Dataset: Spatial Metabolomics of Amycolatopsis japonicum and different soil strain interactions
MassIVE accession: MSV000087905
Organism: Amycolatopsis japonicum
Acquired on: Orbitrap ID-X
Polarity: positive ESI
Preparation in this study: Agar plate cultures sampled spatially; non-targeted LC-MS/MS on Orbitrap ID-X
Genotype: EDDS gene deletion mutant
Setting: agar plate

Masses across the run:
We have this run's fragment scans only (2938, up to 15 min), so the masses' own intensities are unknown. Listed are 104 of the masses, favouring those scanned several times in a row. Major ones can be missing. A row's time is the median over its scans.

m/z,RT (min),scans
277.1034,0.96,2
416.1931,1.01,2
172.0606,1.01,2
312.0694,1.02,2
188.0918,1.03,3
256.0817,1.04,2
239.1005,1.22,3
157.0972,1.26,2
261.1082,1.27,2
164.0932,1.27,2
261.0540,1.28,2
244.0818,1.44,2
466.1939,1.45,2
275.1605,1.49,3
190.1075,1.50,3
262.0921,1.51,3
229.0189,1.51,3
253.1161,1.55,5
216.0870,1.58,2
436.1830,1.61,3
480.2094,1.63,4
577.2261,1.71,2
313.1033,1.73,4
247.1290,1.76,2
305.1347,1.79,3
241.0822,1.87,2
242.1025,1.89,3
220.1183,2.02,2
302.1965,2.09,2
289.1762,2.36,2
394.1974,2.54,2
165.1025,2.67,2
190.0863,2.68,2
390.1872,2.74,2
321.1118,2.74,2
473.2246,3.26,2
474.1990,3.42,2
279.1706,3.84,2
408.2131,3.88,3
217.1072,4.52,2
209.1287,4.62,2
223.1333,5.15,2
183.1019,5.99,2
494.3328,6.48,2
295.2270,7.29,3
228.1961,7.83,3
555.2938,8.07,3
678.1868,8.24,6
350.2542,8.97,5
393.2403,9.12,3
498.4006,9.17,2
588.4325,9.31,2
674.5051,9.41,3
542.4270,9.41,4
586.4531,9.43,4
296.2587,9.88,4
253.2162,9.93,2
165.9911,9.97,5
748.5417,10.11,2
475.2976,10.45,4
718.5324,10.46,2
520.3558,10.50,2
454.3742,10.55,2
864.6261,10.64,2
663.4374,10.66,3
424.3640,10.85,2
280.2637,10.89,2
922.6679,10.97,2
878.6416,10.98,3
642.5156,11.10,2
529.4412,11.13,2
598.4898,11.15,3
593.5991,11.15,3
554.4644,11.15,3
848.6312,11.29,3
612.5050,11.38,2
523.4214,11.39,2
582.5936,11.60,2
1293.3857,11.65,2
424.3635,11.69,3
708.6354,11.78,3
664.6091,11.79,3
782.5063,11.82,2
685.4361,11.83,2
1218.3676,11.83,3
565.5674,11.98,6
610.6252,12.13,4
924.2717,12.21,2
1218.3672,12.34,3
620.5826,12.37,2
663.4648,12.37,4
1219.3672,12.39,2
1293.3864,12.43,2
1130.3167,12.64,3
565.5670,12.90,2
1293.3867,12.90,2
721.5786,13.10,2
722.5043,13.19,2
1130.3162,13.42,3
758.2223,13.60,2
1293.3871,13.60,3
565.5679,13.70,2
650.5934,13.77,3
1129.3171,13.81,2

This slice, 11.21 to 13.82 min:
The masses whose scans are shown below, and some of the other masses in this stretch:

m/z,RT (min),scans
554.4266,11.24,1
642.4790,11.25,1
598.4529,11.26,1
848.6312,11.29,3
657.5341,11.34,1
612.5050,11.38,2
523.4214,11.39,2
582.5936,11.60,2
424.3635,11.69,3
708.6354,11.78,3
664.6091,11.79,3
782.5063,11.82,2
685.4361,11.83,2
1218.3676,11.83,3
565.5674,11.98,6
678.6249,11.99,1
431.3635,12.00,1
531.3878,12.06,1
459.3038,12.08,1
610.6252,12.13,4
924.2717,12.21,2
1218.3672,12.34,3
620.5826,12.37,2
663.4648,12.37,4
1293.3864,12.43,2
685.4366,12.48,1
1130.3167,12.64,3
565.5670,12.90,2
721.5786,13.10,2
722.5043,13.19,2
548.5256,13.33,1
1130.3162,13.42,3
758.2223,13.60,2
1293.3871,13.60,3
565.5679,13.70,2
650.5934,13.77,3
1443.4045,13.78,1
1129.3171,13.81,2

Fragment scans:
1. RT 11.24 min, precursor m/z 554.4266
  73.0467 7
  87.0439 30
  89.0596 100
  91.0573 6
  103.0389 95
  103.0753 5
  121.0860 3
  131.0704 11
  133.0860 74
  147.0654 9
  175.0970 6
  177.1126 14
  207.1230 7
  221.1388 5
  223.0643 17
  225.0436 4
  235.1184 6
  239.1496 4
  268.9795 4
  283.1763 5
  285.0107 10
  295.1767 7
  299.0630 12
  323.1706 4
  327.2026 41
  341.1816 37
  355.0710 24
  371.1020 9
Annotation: Likely formula C28H56O9 ([M+NH4]+, ion C28H60NO9+). Likely class: Carboxylic acids and derivatives.
Fragment ions:
- 87.0439: C4H7O2+
- 89.0596: C4H9O2+
- 103.0389: C4H7O3+
- 103.0753: C5H11O2+
- 131.0704: C6H11O3+
- 133.0860: C6H13O3+
- 147.0654: C6H11O4+
- 175.0970: C8H15O4+
- 177.1126: C8H17O4+
- 207.1230: C9H19O5+
- 221.1388: C10H21O5+
- 235.1184: C10H19O6+
- 239.1496: C10H23O6+

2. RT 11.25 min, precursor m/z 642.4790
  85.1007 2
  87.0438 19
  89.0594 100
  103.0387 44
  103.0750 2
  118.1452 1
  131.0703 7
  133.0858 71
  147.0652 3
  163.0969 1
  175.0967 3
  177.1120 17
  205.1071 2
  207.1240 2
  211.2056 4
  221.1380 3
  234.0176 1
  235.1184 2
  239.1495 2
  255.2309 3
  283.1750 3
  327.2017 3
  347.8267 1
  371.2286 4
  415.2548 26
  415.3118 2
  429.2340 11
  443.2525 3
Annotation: Likely formula C32H64O11 ([M+NH4]+, ion C32H68NO11+). Likely class: Carboxylic acids and derivatives.
Fragment ions:
- 87.0438: C4H7O2+
- 89.0594: C4H9O2+
- 103.0387: C4H7O3+
- 131.0703: C6H11O3+
- 133.0858: C6H13O3+
- 177.1120: C8H17O4+
- 371.2286: C16H35O9+
- 415.2548: C18H39O10+
- 429.2340: C18H37O11+
Ranked candidates for C32H64O11 [M+NH4]+:
- CCCCCCCCCCCCCCOC(=O)COCCOCCOCCOCCOCCOCCOCCOCCO (in silico), p=10%
- CCCCCCCCCCOCCOCCOCCOCCOCCOCCOCCOCCOCC(=O)OC(C)(C)C, p=4%
- not listed, p=86%

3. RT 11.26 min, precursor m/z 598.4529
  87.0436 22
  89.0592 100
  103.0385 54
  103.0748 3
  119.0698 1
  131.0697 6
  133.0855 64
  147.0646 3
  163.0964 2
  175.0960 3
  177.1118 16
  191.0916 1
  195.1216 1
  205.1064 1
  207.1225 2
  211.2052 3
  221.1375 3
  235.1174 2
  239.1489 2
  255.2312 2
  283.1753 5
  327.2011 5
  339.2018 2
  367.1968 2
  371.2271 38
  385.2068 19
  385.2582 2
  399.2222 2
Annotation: Likely formula C30H60O10 ([M+NH4]+, ion C30H64NO10+). Likely class: Carboxylic acids and derivatives.
Fragment ions:
- 87.0436: C4H7O2+
- 89.0592: C4H9O2+
- 103.0385: C4H7O3+
- 131.0697: C6H11O3+
- 133.0855: C6H13O3+
- 177.1118: C8H17O4+
- 283.1753: C12H27O7+
- 327.2011: C14H31O8+
- 371.2271: C16H35O9+
- 385.2068: C16H33O10+

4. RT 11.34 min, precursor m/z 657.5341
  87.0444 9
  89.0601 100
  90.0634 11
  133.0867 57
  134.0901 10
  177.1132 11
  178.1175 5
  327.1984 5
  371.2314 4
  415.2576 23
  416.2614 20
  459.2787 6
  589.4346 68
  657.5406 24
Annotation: Likely formula C34H70O10 ([M+NH4]+, ion C34H74NO10+). What was isolated is the M+1 isotope of that ion.

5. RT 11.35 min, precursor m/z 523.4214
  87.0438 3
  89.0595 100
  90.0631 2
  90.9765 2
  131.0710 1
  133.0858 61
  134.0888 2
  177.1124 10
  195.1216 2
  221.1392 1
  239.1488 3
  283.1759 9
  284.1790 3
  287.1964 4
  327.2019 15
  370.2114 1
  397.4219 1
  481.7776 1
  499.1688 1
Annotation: Likely formula C28H58O8 ([M+H]+, ion C28H59O8+).
Fragment ions:
- 283.1759: C12H27O7+
- 327.2019: C14H31O8+
Ranked candidates for C28H58O8 [M+H]+:
- CCCCCCCCCCCCCCOCCOCCOCCOCCOCCOCCOCCO, p=40%
- CCCCCCCCCCCCC(C)OCCOCCOCCOCCOCCOCCOCCO (in silico), p=4%
- not listed, p=56%

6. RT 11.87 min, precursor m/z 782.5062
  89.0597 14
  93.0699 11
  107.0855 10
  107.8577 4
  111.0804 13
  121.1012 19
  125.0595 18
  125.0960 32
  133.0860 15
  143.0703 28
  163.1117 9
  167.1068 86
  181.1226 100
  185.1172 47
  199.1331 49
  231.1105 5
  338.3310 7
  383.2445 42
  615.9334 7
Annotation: Ion formula C42H72NO12+; adduct and structure open. Likely class: Macrolides and analogues.
Fragment ions:
- 93.0699: C7H9+
- 107.0855: C8H11+
- 111.0804: C7H11O+
- 121.1012: C9H13+
- 125.0595: C7H9O2+
- 125.0960: C8H13O+
- 143.0703: C7H11O3+
- 163.1117: C11H15O+
- 167.1068: C10H15O2+
- 181.1226: C11H17O2+
- 185.1172: C10H17O3+
- 199.1331: C11H19O3+
- 383.2445: C24H33NO3+•

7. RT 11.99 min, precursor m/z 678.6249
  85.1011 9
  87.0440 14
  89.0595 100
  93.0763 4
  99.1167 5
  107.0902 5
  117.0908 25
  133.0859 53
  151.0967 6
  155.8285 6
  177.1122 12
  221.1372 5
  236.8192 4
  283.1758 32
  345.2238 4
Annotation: Small ions: 151.0967 C6H15O4+, 133.0859 C6H13O3+, 117.0908 C6H13O2+, 99.1167 C7H15+, 89.0595 C4H9O2+, 87.0440 C4H7O2+, 85.1011 C6H13+. Commonly read as 133.0859 (polyethylene glycol unit), 89.0595 (polyethylene glycol unit), though other structures fit.

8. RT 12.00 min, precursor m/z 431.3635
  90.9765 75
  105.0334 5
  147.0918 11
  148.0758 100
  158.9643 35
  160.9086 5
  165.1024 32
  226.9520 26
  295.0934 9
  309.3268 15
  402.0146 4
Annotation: Likely formula C27H46N2O2 ([M+H]+, ion C27H47N2O2+). Likely class: Benzene and substituted derivatives.
Fragment ions:
- 105.0334: C7H5O+
- 147.0918: C9H11N2+
- 148.0758: C9H10NO+
- 165.1024: C9H13N2O+
- 309.3268: C20H41N2+
Ranked candidates for C27H46N2O2 [M+H]+:
- CCCCCCCCCCCCCCCCCC(=O)NCCNC(=O)c1ccccc1 (in silico), p=20%
- not listed, p=80%

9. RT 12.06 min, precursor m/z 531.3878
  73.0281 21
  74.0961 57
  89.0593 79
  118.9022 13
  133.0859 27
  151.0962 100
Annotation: Likely formula C27H56O8 ([M+Na]+, ion C27H56NaO8+). Likely class: Organooxygen compounds. Another ion of the same compound would help confirm this.
Fragment ions:
- 73.0281: C3H5O2+
- 151.0962: C6H15O4+

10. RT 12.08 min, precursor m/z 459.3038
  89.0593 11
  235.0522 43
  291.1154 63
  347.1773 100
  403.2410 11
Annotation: Likely formula C28H43O3P ([M+H]+, ion C28H44O3P+). Likely class: Benzene and substituted derivatives.
Fragment ions:
- 235.0522: C12H12O3P+
- 347.1773: C20H28O3P+
Ranked candidates for C28H43O3P [M+H]+:
- bis(2,4-ditert-butylphenyl) hydrogen phosphite, CC(C)(C)c1ccc(OP(O)Oc2ccc(C(C)(C)C)cc2C(C)(C)C)c(C(C)(C)C)c1, p=49%
- bis(3,5-ditert-butylphenyl) hydrogen phosphite, CC(C)(C)c1cc(OP(O)Oc2cc(C(C)(C)C)cc(C(C)(C)C)c2)cc(C(C)(C)C)c1, p=3%
- bis(3,4-ditert-butylphenyl) hydrogen phosphite, CC(C)(C)c1ccc(OP(O)Oc2ccc(C(C)(C)C)c(C(C)(C)C)c2)cc1C(C)(C)C, p=3%
- not listed, p=45%

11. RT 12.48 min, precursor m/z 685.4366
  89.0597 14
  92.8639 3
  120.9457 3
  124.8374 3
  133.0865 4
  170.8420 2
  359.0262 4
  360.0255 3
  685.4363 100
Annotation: Ion formula C42H63NaO4P+; adduct and structure open. Another ion of the same compound would help confirm this.

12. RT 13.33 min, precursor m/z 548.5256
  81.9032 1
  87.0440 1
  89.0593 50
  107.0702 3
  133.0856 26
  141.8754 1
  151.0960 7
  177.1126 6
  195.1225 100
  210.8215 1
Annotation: Ion formula probably C32H70NO5+.
Fragment ions:
- 151.0960: C6H15O4+
- 195.1225: C8H19O5+
Ranked candidates for C32H66O5 [M+NH4]+:
- CCCCCCCCCCCCCCCCCCCCCCCCOCCOCCOCCOCCO (in silico), p=15%
- not listed, p=85%

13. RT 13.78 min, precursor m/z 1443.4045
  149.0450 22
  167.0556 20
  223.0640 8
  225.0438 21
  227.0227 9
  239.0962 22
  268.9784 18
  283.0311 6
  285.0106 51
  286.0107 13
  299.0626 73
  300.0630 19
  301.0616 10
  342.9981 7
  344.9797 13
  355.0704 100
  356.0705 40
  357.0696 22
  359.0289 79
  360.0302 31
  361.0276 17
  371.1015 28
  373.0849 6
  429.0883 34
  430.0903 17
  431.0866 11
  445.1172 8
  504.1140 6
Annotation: Likely siloxane background ion.

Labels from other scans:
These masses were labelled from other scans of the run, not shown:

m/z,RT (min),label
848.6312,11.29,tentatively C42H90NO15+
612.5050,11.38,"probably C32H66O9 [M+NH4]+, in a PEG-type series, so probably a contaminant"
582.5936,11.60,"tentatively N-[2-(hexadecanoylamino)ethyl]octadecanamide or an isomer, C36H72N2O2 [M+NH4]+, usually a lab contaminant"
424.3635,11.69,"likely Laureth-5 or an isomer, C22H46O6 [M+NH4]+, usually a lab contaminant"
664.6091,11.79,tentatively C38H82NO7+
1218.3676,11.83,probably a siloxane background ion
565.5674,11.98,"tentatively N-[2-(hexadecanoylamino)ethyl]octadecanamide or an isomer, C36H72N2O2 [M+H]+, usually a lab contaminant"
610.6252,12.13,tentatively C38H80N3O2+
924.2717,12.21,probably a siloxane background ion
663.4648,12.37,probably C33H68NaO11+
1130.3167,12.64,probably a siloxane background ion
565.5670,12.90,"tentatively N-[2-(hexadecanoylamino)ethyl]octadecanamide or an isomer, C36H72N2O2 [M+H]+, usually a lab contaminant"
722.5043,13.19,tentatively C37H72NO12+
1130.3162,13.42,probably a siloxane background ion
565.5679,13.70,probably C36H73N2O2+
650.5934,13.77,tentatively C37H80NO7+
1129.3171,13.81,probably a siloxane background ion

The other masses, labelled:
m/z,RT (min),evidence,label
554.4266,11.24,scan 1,probably C28H56O9 [M+NH4]+
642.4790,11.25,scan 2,probably C32H64O11 [M+NH4]+
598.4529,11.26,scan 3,probably C30H60O10 [M+NH4]+
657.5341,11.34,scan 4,perhaps an isotope peak of C34H74NO10+
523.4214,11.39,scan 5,probably C28H58O8 [M+H]+
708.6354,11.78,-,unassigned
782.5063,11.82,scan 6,C42H72NO12+
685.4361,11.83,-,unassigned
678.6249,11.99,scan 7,unassigned
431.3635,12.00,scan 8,probably C27H46N2O2 [M+H]+
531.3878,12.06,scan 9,probably C27H56O8 [M+Na]+
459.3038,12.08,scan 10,probably C28H43O3P [M+H]+
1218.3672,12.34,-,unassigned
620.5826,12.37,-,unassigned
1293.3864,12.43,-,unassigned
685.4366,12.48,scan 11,probably C42H63NaO4P+
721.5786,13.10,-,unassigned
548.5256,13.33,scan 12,tentatively C32H70NO5+
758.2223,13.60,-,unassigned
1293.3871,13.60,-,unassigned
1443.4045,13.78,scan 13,probably a siloxane background ion